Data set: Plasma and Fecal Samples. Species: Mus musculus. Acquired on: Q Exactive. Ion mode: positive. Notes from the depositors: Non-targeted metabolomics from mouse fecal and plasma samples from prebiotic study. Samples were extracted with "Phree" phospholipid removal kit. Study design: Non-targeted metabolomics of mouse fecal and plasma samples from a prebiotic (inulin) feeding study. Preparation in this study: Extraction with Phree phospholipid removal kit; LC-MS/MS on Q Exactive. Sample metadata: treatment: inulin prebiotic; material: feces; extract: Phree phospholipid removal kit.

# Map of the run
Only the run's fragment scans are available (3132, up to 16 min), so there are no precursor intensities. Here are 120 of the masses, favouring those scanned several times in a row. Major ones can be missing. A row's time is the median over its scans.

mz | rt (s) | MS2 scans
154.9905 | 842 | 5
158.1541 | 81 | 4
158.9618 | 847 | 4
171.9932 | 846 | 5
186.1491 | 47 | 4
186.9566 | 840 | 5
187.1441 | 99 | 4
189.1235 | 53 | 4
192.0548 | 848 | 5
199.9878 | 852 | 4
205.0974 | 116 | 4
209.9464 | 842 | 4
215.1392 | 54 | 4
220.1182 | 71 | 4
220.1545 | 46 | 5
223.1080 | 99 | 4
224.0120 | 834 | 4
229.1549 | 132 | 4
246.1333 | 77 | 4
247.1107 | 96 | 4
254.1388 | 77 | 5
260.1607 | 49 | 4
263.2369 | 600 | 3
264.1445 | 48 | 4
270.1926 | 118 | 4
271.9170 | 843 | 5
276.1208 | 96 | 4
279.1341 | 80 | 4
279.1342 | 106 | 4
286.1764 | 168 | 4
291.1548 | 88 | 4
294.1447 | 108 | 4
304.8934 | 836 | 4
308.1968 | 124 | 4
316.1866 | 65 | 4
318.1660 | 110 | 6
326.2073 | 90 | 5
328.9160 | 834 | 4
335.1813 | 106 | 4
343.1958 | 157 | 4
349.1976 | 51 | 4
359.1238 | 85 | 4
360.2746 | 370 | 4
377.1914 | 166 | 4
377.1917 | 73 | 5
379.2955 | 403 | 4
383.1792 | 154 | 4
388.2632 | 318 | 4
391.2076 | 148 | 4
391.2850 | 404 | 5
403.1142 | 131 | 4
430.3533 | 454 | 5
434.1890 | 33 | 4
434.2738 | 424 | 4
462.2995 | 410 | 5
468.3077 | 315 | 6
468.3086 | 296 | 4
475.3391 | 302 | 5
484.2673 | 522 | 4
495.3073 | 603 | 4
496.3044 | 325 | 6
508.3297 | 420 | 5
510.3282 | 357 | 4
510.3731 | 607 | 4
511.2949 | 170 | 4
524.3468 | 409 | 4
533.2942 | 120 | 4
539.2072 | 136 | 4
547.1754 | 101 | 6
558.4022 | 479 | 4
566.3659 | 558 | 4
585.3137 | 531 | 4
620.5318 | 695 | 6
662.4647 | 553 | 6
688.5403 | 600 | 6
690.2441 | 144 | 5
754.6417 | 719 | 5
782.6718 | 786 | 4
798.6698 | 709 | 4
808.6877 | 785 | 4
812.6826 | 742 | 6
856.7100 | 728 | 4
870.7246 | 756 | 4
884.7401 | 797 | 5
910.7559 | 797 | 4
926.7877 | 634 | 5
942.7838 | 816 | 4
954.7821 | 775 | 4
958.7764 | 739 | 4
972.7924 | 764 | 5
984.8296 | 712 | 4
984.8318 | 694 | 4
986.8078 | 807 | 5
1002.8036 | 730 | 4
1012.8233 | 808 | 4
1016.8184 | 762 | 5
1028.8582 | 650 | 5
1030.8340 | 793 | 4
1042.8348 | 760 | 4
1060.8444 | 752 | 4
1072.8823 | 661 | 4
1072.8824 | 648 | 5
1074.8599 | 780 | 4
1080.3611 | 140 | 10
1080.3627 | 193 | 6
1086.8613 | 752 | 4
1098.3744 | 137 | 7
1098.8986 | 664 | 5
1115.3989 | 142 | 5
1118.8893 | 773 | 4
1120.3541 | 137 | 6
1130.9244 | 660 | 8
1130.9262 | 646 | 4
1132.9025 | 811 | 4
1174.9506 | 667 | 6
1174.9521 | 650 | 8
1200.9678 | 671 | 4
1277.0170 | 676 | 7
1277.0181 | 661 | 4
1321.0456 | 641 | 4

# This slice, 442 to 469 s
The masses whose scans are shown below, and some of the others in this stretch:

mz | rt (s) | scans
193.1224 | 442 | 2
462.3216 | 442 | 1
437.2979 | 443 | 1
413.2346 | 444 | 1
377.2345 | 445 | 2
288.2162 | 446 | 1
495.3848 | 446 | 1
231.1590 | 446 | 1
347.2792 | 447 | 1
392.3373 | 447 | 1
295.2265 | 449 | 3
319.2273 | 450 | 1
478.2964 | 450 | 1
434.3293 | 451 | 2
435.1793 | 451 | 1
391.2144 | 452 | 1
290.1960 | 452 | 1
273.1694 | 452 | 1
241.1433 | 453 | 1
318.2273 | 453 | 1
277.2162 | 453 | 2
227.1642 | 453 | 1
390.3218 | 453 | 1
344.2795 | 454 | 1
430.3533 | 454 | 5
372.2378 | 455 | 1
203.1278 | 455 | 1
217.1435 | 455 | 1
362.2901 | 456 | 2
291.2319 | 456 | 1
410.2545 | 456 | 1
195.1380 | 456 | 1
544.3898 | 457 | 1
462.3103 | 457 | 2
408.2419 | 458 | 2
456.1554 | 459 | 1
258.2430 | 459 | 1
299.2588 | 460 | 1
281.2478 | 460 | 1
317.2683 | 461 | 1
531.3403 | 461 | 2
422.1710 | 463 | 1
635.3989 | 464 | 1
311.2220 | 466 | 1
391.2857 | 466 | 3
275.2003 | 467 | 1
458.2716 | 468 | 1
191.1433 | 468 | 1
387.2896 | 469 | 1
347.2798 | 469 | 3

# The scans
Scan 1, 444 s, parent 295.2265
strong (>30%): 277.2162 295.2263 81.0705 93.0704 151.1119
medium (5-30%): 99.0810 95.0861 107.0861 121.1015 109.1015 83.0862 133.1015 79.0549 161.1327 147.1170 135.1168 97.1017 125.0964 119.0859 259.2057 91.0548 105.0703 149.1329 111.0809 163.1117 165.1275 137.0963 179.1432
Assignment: Likely formula C18H30O3 ([M+H]+, ion C18H31O3+).
Annotated peaks:
79.0549 C6H7+
81.0705 C6H9+
83.0862 C6H11+
91.0548 C7H7+
93.0704 C7H9+
95.0861 C7H11+
97.1017 C7H13+ (loss of C11H18O3)
99.0810 C6H11O+ (loss of C12H20O2)
105.0703 C8H9+ (loss of C10H22O3)
107.0861 C8H11+ (loss of C10H20O3)
109.1015 C8H13+ (loss of C10H18O3)
111.0809 C7H11O+ (loss of C11H20O2)
119.0859 C9H11+ (loss of C9H20O3)
121.1015 C9H13+ (loss of C9H18O3)
125.0964 C8H13O+ (loss of C10H18O2)
133.1015 C10H13+ (loss of C8H18O3)
135.1168 C10H15+ (loss of C8H16O3)
137.0963 C9H13O+ (loss of C9H18O2)
147.1170 C11H15+ (loss of C7H16O3)
149.1329 C11H17+ (loss of C7H14O3)
151.1119 C10H15O+ (loss of C8H16O2)
161.1327 C12H17+ (loss of C6H14O3)
163.1117 C11H15O+ (loss of C7H16O2)
165.1275 C11H17O+ (loss of C7H14O2)
179.1432 C12H19O+ (loss of C6H12O2)
259.2057 C18H27O+ (loss of 2 H2O)
277.2162 C18H29O2+ (loss of H2O)
295.2263 C18H31O3+ precursor

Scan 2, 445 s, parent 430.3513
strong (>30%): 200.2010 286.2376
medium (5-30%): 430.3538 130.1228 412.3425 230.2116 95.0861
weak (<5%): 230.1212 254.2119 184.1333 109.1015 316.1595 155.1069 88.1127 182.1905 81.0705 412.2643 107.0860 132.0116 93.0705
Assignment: Tentative composition C24H48NO5+. This scan alone may not settle the call.
Annotated peaks:
95.0861 C7H11+
130.1228 C7H16NO+
200.2010 C12H26NO+
230.2116 C13H28NO2+
254.2119 C15H28NO2+ (loss of C9H20O3)
286.2376 C16H32NO3+ (loss of C8H16O2)
412.3425 C24H46NO4+ (loss of H2O)
430.3538 C24H48NO5+ precursor

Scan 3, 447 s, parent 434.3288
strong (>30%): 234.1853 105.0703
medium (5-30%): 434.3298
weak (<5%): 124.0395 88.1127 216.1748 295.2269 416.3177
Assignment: By mass alone: 105.0703 C8H9+. Ranked ion formulas (unconfirmed): C23H48NO4S+ 0.29.

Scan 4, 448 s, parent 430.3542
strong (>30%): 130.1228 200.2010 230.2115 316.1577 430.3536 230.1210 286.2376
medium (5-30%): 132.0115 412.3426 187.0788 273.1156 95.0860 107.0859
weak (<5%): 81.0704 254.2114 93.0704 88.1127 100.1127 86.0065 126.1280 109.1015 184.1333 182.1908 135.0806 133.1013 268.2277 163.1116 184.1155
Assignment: Tentative composition C24H48NO5+. This scan alone may not settle the call.
Annotated peaks:
81.0704 C6H9+
93.0704 C7H9+
95.0860 C7H11+
107.0859 C8H11+
130.1228 C7H16NO+
200.2010 C12H26NO+
230.2115 C13H28NO2+
254.2114 C15H28NO2+ (loss of C9H20O3)
286.2376 C16H32NO3+ (loss of C8H16O2)
412.3426 C24H46NO4+ (loss of H2O)
430.3536 C24H48NO5+ precursor

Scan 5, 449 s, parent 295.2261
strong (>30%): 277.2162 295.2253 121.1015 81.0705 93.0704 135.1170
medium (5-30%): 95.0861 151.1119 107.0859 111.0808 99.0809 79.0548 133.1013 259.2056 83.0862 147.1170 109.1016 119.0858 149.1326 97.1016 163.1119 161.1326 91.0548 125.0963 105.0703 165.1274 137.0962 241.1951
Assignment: Ion formula C18H31O3+; adduct and structure open.
Annotated peaks:
79.0548 C6H7+
81.0705 C6H9+
83.0862 C6H11+
91.0548 C7H7+
93.0704 C7H9+
95.0861 C7H11+
97.1016 C7H13+ (loss of C11H18O3)
99.0809 C6H11O+ (loss of C12H20O2)
105.0703 C8H9+ (loss of C10H22O3)
107.0859 C8H11+ (loss of C10H20O3)
109.1016 C8H13+ (loss of C10H18O3)
111.0808 C7H11O+ (loss of C11H20O2)
119.0858 C9H11+ (loss of C9H20O3)
121.1015 C9H13+ (loss of C9H18O3)
125.0963 C8H13O+ (loss of C10H18O2)
133.1013 C10H13+ (loss of C8H18O3)
135.1170 C10H15+ (loss of C8H16O3)
137.0962 C9H13O+ (loss of C9H18O2)
147.1170 C11H15+ (loss of C7H16O3)
149.1326 C11H17+ (loss of C7H14O3)
151.1119 C10H15O+ (loss of C8H16O2)
161.1326 C12H17+ (loss of C6H14O3)
163.1119 C11H15O+ (loss of C7H16O2)
165.1274 C11H17O+ (loss of C7H14O2)
241.1951 C18H25+ (loss of 3 H2O)
259.2056 C18H27O+ (loss of 2 H2O)
277.2162 C18H29O2+ (loss of H2O)
295.2253 C18H31O3+ precursor

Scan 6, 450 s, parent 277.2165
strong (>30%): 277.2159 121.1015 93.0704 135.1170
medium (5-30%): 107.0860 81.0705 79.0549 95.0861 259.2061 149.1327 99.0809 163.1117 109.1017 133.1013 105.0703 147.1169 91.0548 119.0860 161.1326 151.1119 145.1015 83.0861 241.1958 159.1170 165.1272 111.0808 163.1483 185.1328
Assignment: Ion formula C18H29O2+; adduct and structure open.
Annotated peaks:
79.0549 C6H7+ (loss of C12H22O2)
81.0705 C6H9+ (loss of C12H20O2)
83.0861 C6H11+ (loss of C12H18O2)
91.0548 C7H7+ (loss of C11H22O2)
93.0704 C7H9+ (loss of C11H20O2)
95.0861 C7H11+ (loss of C11H18O2)
99.0809 C6H11O+ (loss of C12H18O)
105.0703 C8H9+ (loss of C10H20O2)
107.0860 C8H11+ (loss of C10H18O2)
109.1017 C8H13+ (loss of C10H16O2)
111.0808 C7H11O+ (loss of C11H18O)
119.0860 C9H11+ (loss of C9H18O2)
121.1015 C9H13+ (loss of C9H16O2)
133.1013 C10H13+ (loss of C8H16O2)
135.1170 C10H15+ (loss of C8H14O2)
145.1015 C11H13+ (loss of C7H16O2)
147.1169 C11H15+ (loss of C7H14O2)
149.1327 C11H17+ (loss of C7H12O2)
151.1119 C10H15O+ (loss of C8H14O)
159.1170 C12H15+ (loss of C6H14O2)
161.1326 C12H17+ (loss of C6H12O2)
163.1117 C11H15O+ (loss of C7H14O)
163.1483 C12H19+ (loss of C6H10O2)
165.1272 C11H17O+ (loss of C7H12O)
241.1958 C18H25+ (loss of 2 H2O)
259.2061 C18H27O+ (loss of H2O)
277.2159 C18H29O2+ precursor

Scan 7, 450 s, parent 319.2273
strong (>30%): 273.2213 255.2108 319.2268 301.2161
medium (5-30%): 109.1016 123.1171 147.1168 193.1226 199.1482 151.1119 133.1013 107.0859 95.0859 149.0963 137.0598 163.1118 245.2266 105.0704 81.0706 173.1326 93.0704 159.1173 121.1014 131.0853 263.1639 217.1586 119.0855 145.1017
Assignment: Ion formula C20H31O3+; adduct and structure open.
Annotated peaks:
81.0706 C6H9+
93.0704 C7H9+
95.0859 C7H11+
105.0704 C8H9+
107.0859 C8H11+
109.1016 C8H13+
119.0855 C9H11+
121.1014 C9H13+ (loss of C11H18O3)
123.1171 C9H15+ (loss of C11H16O3)
131.0853 C10H11+ (loss of C10H20O3)
133.1013 C10H13+ (loss of C10H18O3)
137.0598 C8H9O2+ (loss of C12H22O)
145.1017 C11H13+ (loss of C9H18O3)
147.1168 C11H15+ (loss of C9H16O3)
149.0963 C10H13O+ (loss of C10H18O2)
151.1119 C10H15O+ (loss of C10H16O2)
159.1173 C12H15+ (loss of C8H16O3)
163.1118 C11H15O+ (loss of C9H16O2)
173.1326 C13H17+ (loss of C7H14O3)
193.1226 C12H17O2+ (loss of C8H14O)
199.1482 C15H19+ (loss of C5H12O3)
217.1586 C15H21O+ (loss of C5H10O2)
245.2266 C18H29+ (loss of C2H2O3)
255.2108 C19H27+ (loss of CH2O2 + H2O)
263.1639 C16H23O3+ (loss of C4H8)
273.2213 C19H29O+ (loss of CH2O2)
301.2161 C20H29O2+ (loss of H2O)
319.2268 C20H31O3+ precursor

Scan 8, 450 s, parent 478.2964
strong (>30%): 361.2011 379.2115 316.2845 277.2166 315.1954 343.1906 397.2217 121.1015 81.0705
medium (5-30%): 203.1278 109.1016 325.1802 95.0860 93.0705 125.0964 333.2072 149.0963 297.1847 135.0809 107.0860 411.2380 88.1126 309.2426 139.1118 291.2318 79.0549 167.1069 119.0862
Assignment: By mass alone: 149.0963 C10H13O+, 139.1118 C9H15O+, 135.0809 C9H11O+, 125.0964 C8H13O+, 121.1015 C9H13+, 119.0862 C9H11+, 109.1016 C8H13+, 107.0860 C8H11+, 95.0860 C7H11+, 93.0705 C7H9+, 88.1126 C5H14N+, 81.0705 C6H9+, 79.0549 C6H7+.

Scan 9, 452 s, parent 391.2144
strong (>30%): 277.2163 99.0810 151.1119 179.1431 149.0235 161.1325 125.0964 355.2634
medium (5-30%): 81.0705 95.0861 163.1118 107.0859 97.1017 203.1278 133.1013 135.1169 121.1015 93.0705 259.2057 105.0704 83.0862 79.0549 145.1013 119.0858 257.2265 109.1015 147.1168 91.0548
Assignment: By mass alone: 163.1118 C11H15O+, 161.1325 C12H17+, 151.1119 C10H15O+, 147.1168 C11H15+, 145.1013 C11H13+, 135.1169 C10H15+, 133.1013 C10H13+, 125.0964 C8H13O+, 121.1015 C9H13+, 119.0858 C9H11+, 109.1015 C8H13+, 107.0859 C8H11+, 105.0704 C8H9+, 99.0810 C6H11O+, 97.1017 C7H13+, 95.0861 C7H11+, 93.0705 C7H9+, 91.0548 C7H7+, 83.0862 C6H11+, 81.0705 C6H9+, 79.0549 C6H7+. Ranked ion formulas (unconfirmed): C21H32N2O3P+ 0.14.

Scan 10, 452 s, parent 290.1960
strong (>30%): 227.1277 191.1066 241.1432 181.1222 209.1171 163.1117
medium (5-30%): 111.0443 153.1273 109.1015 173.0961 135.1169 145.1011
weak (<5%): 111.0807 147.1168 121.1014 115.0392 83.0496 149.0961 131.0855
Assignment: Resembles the [M+NH4]+ spectrum of 4-Oxododecanedioic acid (O=C(O)CCCCCCCC(=O)CCC(=O)O, m/z 262.1649); the precursor differs by +C2H4. Likely C14H24O5, observed as [M+NH4]+. The scaffold is a hypothesis.
Annotated peaks:
83.0496 C5H7O+
109.1015 C8H13+ (loss of C6H15NO5)
111.0443 C6H7O2+
111.0807 C7H11O+ (loss of C7H17NO4)
121.1014 C9H13+
135.1169 C10H15+
145.1011 C11H13+
147.1168 C11H15+
149.0961 C10H13O+
153.1273 C10H17O+ (loss of C4H11NO4)
163.1117 C11H15O+
173.0961 C12H13O+
181.1222 C11H17O2+
191.1066 C12H15O2+
209.1171 C12H17O3+
227.1277 C12H19O4+

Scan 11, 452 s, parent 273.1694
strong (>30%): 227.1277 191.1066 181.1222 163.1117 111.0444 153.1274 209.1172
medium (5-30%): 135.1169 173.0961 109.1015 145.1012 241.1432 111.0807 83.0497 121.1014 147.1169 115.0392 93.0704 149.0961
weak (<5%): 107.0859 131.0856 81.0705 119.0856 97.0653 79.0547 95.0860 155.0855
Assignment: Comes out with scan 10, and the two masses fit one molecule, C14H24O5, as [M+NH4]+ there and [M+H]+ here. That would make the ion C14H25O5+.
Annotated peaks:
81.0705 C6H9+ (loss of C8H16O5)
83.0497 C5H7O+ (loss of C9H18O4)
93.0704 C7H9+ (loss of C7H16O5)
107.0859 C8H11+ (loss of C6H14O5)
109.1015 C8H13+ (loss of C6H12O5)
111.0444 C6H7O2+ (loss of C8H18O3)
111.0807 C7H11O+ (loss of C7H14O4)
115.0392 C5H7O3+ (loss of C9H18O2)
119.0856 C9H11+
121.1014 C9H13+ (loss of C5H12O5)
131.0856 C10H11+
135.1169 C10H15+ (loss of C4H10O5)
145.1012 C11H13+
147.1169 C11H15+
149.0961 C10H13O+
153.1274 C10H17O+ (loss of C4H8O4)
163.1117 C11H15O+
173.0961 C12H13O+
181.1222 C11H17O2+ (loss of C3H8O3)
191.1066 C12H15O2+
209.1172 C12H17O3+
227.1277 C12H19O4+ (loss of C2H6O)
241.1432 C13H21O4+ (loss of CH4O)

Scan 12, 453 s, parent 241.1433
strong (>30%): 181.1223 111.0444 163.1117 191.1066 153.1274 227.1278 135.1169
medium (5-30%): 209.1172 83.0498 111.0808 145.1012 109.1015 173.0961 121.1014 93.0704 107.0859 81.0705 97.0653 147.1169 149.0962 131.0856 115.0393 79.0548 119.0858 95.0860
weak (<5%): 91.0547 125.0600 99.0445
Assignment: Likely formula C13H20O4 ([M+H]+, ion C13H21O4+).
Chance of each structure for C13H20O4 [M+H]+:
methyl 7-(3-hydroxy-5-oxocyclopenten-1-yl)heptanoate, COC(=O)CCCCCCC1=CC(O)CC1=O (9%)
methyl 7-(2,5-dioxocyclopentyl)heptanoate, COC(=O)CCCCCCC1C(=O)CCC1=O (9%)
methyl 7-(2-methyl-5-oxo-2H-furan-4-yl)heptanoate, COC(=O)CCCCCCC1=CC(C)OC1=O (4%)
methyl 7-(4-hydroxy-5-oxocyclopenten-1-yl)heptanoate, COC(=O)CCCCCCC1=CCC(O)C1=O (4%)
not listed (74%)
Annotated peaks:
79.0548 C6H7+ (loss of C7H14O4)
81.0705 C6H9+ (loss of C7H12O4)
83.0498 C5H7O+ (loss of C8H14O3)
91.0547 C7H7+ (loss of C6H14O4)
93.0704 C7H9+ (loss of C6H12O4)
95.0860 C7H11+ (loss of C6H10O4)
97.0653 C6H9O+ (loss of C7H12O3)
107.0859 C8H11+ (loss of C5H10O4)
109.1015 C8H13+ (loss of C5H8O4)
111.0444 C6H7O2+ (loss of C7H14O2)
111.0808 C7H11O+ (loss of C6H10O3)
115.0393 C5H7O3+ (loss of C8H14O)
119.0858 C9H11+ (loss of C4H10O4)
121.1014 C9H13+ (loss of C4H8O4)
131.0856 C10H11+
135.1169 C10H15+ (loss of C3H6O4)
145.1012 C11H13+
147.1169 C11H15+ (loss of C2H6O4)
149.0962 C10H13O+ (loss of C3H8O3)
153.1274 C10H17O+ (loss of C3H4O3)
163.1117 C11H15O+ (loss of C2H6O3)
173.0961 C12H13O+
181.1223 C11H17O2+ (loss of C2H4O2)
191.1066 C12H15O2+
209.1172 C12H17O3+ (loss of CH4O)
227.1278 C12H19O4+ (loss of CH2)

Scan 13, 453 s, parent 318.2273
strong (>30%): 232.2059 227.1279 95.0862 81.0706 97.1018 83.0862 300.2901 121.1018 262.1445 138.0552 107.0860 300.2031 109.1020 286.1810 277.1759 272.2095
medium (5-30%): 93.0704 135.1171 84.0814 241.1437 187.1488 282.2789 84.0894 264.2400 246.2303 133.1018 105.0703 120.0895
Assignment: By mass alone: 135.1171 C10H15+, 133.1018 C10H13+, 121.1018 C9H13+, 109.1020 C8H13+, 107.0860 C8H11+, 105.0703 C8H9+, 97.1018 C7H13+, 95.0862 C7H11+, 93.0704 C7H9+, 84.0814 C5H10N+, 83.0862 C6H11+, 81.0706 C6H9+. Often a marker: 84.0814 (lysine or pipecolate immonium); isomers are possible. Ranked ion formulas (unconfirmed): C16H32NO5+ 0.45.

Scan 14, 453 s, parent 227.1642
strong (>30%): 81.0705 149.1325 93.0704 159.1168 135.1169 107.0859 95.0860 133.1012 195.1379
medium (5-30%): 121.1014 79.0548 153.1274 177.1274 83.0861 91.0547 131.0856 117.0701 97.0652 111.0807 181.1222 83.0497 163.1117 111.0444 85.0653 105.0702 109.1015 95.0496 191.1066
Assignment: Ion formula C13H23O3+; adduct and structure open.
Annotated peaks:
79.0548 C6H7+ (loss of C7H16O3)
81.0705 C6H9+ (loss of C7H14O3)
83.0497 C5H7O+ (loss of C8H16O2)
83.0861 C6H11+ (loss of C7H12O3)
85.0653 C5H9O+ (loss of C8H14O2)
91.0547 C7H7+
93.0704 C7H9+ (loss of C6H14O3)
95.0496 C6H7O+ (loss of C7H16O2)
95.0860 C7H11+ (loss of C6H12O3)
97.0652 C6H9O+ (loss of C7H14O2)
105.0702 C8H9+
107.0859 C8H11+ (loss of C5H12O3)
109.1015 C8H13+ (loss of C5H10O3)
111.0444 C6H7O2+ (loss of C7H16O)
111.0807 C7H11O+ (loss of C6H12O2)
117.0701 C9H9+
121.1014 C9H13+ (loss of C4H10O3)
131.0856 C10H11+
133.1012 C10H13+
135.1169 C10H15+ (loss of C3H8O3)
149.1325 C11H17+ (loss of C2H6O3)
153.1274 C10H17O+ (loss of C3H6O2)
159.1168 C12H15+
163.1117 C11H15O+
177.1274 C12H17O+
181.1222 C11H17O2+ (loss of C2H6O)
195.1379 C12H19O2+ (loss of CH4O)

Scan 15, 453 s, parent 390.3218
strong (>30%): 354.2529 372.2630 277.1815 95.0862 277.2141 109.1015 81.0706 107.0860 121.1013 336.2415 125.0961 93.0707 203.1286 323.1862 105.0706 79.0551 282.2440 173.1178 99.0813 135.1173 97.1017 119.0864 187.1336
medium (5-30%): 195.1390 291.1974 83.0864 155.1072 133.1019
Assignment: By mass alone: 173.1178 C9H17O3+, 155.1072 C9H15O2+, 135.1173 C10H15+, 133.1019 C10H13+, 125.0961 C8H13O+, 121.1013 C9H13+, 119.0864 C9H11+, 109.1015 C8H13+, 107.0860 C8H11+, 105.0706 C8H9+, 97.1017 C7H13+, 95.0862 C7H11+, 93.0707 C7H9+, 81.0706 C6H9+.

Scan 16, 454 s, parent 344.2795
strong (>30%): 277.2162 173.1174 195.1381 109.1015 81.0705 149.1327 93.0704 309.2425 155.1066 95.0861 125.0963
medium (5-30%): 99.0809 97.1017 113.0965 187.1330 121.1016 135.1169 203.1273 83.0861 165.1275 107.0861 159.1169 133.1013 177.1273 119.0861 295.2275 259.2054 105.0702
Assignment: Ion formula C19H38NO4+; adduct and structure open.
Annotated peaks:
81.0705 C6H9+
83.0861 C6H11+
93.0704 C7H9+
95.0861 C7H11+
97.1017 C7H13+
99.0809 C6H11O+
105.0702 C8H9+
107.0861 C8H11+
109.1015 C8H13+
113.0965 C7H13O+
119.0861 C9H11+
121.1016 C9H13+
125.0963 C8H13O+
133.1013 C10H13+
135.1169 C10H15+
149.1327 C11H17+
155.1066 C9H15O2+ (loss of C10H23NO2)
159.1169 C12H15+
165.1275 C11H17O+
173.1174 C9H17O3+ (loss of C10H21NO)
177.1273 C12H17O+
187.1330 C10H19O3+ (loss of C9H19NO)
203.1273 C10H19O4+ (loss of C9H19N)
259.2054 C18H27O+
277.2162 C18H29O2+
295.2275 C18H31O3+
309.2425 C19H33O3+ (loss of H2O + NH3)

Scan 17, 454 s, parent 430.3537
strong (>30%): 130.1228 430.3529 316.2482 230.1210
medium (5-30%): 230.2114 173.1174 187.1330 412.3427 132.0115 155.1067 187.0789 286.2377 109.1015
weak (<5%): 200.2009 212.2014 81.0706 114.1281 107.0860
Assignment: Tentative composition C24H48NO5+. This scan alone may not settle the call.
Annotated peaks:
109.1015 C8H13+
130.1228 C7H16NO+
155.1067 C9H15O2+
173.1174 C9H17O3+
187.1330 C10H19O3+
230.2114 C13H28NO2+
286.2377 C16H32NO3+ (loss of C8H16O2)
316.2482 C17H34NO4+ (loss of C7H14O)
412.3427 C24H46NO4+ (loss of H2O)
430.3529 C24H48NO5+ precursor

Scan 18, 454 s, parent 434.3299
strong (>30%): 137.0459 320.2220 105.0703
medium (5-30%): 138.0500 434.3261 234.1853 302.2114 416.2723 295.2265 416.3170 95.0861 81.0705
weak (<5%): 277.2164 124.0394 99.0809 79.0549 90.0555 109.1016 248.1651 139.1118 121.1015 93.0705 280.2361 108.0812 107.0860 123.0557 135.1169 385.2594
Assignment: By mass alone: 137.0459 C5H5N4O+, 105.0703 C8H9+, 95.0861 C7H11+, 81.0705 C6H9+.

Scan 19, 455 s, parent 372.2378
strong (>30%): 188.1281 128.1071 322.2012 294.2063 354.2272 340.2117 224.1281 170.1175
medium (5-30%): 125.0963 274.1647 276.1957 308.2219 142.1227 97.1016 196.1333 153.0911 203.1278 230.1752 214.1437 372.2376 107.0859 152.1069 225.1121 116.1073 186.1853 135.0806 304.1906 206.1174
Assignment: Likely formula C19H33NO6 ([M+H]+, ion C19H34NO6+).
Annotated peaks:
97.1016 C7H13+
107.0859 C8H11+
116.1073 C6H14NO+
125.0963 C8H13O+
128.1071 C7H14NO+
135.0806 C9H11O+
142.1227 C8H16NO+
152.1069 C9H14NO+
153.0911 C9H13O2+
170.1175 C9H16NO2+
186.1853 C11H24NO+ (loss of C8H10O5)
188.1281 C9H18NO3+ (loss of C10H16O3)
196.1333 C11H18NO2+ (loss of C8H16O4)
203.1278 C10H19O4+ (loss of C9H15NO2)
214.1437 C11H20NO3+ (loss of C8H14O3)
224.1281 C12H18NO3+ (loss of C7H16O3)
225.1121 C12H17O4+ (loss of C7H17NO2)
230.1752 C12H24NO3+ (loss of C7H10O3)
274.1647 C13H24NO5+ (loss of C6H10O)
276.1957 C17H26NO2+
294.2063 C17H28NO3+ (loss of C2H6O3)
304.1906 C18H26NO3+
308.2219 C18H30NO3+ (loss of CH2O2 + H2O)
322.2012 C18H28NO4+
340.2117 C18H30NO5+ (loss of CH4O)
354.2272 C19H32NO5+ (loss of H2O)
372.2376 C19H34NO6+ precursor

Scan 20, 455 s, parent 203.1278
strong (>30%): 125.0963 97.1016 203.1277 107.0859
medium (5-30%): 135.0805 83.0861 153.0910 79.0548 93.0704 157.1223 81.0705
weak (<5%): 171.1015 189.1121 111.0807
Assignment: Ion formula C10H19O4+; adduct and structure open. Possibly formed in the source.
Annotated peaks:
79.0548 C6H7+
81.0705 C6H9+ (loss of C4H10O4)
83.0861 C6H11+ (loss of C4H8O4)
93.0704 C7H9+
97.1016 C7H13+ (loss of C3H6O4)
107.0859 C8H11+
125.0963 C8H13O+ (loss of C2H6O3)
135.0805 C9H11O+
153.0910 C9H13O2+
157.1223 C9H17O2+ (loss of CH2O2)
203.1277 C10H19O4+ precursor

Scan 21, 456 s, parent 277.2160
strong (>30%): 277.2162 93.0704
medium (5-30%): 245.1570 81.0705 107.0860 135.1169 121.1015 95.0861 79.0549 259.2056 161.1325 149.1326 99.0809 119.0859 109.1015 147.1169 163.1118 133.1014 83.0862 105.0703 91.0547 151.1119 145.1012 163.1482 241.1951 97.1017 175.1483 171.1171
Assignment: Ion formula C18H29O2+; adduct and structure open.
Annotated peaks:
79.0549 C6H7+ (loss of C12H22O2)
81.0705 C6H9+ (loss of C12H20O2)
83.0862 C6H11+ (loss of C12H18O2)
91.0547 C7H7+ (loss of C11H22O2)
93.0704 C7H9+ (loss of C11H20O2)
95.0861 C7H11+ (loss of C11H18O2)
97.1017 C7H13+ (loss of C11H16O2)
99.0809 C6H11O+ (loss of C12H18O)
105.0703 C8H9+ (loss of C10H20O2)
107.0860 C8H11+ (loss of C10H18O2)
109.1015 C8H13+ (loss of C10H16O2)
119.0859 C9H11+ (loss of C9H18O2)
121.1015 C9H13+ (loss of C9H16O2)
133.1014 C10H13+ (loss of C8H16O2)
135.1169 C10H15+ (loss of C8H14O2)
145.1012 C11H13+ (loss of C7H16O2)
147.1169 C11H15+ (loss of C7H14O2)
149.1326 C11H17+ (loss of C7H12O2)
151.1119 C10H15O+ (loss of C8H14O)
161.1325 C12H17+ (loss of C6H12O2)
163.1118 C11H15O+ (loss of C7H14O)
163.1482 C12H19+ (loss of C6H10O2)
175.1483 C13H19+ (loss of C5H10O2)
241.1951 C18H25+ (loss of 2 H2O)
259.2056 C18H27O+ (loss of H2O)
277.2162 C18H29O2+ precursor

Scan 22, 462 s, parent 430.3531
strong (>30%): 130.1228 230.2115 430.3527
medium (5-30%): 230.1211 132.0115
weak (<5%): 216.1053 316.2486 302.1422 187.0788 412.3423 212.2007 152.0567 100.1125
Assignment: Tentative composition C24H48NO5+. This scan alone may not settle the call.
Annotated peaks:
130.1228 C7H16NO+
230.2115 C13H28NO2+
316.2486 C17H34NO4+ (loss of C7H14O)
430.3527 C24H48NO5+ precursor

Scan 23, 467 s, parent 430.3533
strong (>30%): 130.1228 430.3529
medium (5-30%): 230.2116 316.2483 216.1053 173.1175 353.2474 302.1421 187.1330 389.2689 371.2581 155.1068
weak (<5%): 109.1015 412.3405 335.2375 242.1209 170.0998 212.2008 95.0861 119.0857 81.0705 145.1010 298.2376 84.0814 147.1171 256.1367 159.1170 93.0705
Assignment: Tentative composition C24H48NO5+.
Annotated peaks:
109.1015 C8H13+
130.1228 C7H16NO+
155.1068 C9H15O2+
173.1175 C9H17O3+
187.1330 C10H19O3+
230.2116 C13H28NO2+
316.2483 C17H34NO4+ (loss of C7H14O)
430.3529 C24H48NO5+ precursor

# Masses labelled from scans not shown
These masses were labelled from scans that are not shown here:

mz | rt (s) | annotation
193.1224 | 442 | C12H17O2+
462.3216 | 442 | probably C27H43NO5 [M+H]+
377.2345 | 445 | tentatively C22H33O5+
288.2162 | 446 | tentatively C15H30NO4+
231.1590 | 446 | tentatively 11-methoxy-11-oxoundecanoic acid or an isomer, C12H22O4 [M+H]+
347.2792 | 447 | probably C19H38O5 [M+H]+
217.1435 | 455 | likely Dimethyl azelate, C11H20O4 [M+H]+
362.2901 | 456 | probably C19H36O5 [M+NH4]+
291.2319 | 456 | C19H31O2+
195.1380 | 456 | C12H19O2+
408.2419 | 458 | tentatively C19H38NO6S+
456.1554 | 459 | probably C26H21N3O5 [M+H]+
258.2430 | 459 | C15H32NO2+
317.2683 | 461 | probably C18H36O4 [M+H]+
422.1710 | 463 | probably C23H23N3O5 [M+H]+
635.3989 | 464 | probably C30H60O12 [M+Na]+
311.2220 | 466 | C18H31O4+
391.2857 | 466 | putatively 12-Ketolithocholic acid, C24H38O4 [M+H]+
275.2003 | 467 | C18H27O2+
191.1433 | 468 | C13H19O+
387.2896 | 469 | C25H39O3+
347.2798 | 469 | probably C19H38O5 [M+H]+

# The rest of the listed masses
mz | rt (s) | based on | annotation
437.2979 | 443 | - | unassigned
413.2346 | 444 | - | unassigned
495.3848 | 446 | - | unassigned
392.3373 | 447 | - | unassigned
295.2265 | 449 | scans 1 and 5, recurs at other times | probably C18H30O3 [M+H]+ (perhaps background, or a peak's tail)
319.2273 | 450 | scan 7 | C20H31O3+
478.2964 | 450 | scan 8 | unassigned
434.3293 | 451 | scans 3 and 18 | unassigned
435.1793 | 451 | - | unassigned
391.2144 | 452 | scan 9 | unassigned
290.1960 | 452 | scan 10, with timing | probably [M+NH4]+ of the molecule that gives 273.1694 (C14H24O5)
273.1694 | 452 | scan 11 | probably C14H24O5 [M+H]+
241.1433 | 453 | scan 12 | probably C13H20O4 [M+H]+
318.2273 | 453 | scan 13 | unassigned
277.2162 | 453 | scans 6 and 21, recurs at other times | C18H29O2+ (perhaps background, or a peak's tail)
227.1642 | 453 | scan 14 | C13H23O3+
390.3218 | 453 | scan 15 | unassigned
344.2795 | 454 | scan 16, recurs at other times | C19H38NO4+ (perhaps background, or a peak's tail)
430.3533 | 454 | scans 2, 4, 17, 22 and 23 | tentatively C24H48NO5+
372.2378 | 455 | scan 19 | probably C19H33NO6 [M+H]+
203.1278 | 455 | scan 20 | C10H19O4+
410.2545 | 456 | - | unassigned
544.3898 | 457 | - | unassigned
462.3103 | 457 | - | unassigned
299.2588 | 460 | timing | probably [M+H-H2O]+ of the molecule that gives 317.2683 (C18H36O4)
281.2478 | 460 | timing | probably [M+H-2H2O]+ of the molecule that gives 317.2683 (C18H36O4)
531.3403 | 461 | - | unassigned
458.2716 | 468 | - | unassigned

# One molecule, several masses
- At 452 s, 2 masses probably come from one molecule, C14H24O5: 273.1694 [M+H]+ and 290.1960 [M+NH4]+.
- At 461 s, 3 masses probably come from one molecule, C18H36O4: 317.2683 [M+H]+, 299.2588 [M+H-H2O]+ and 281.2478 [M+H-2H2O]+.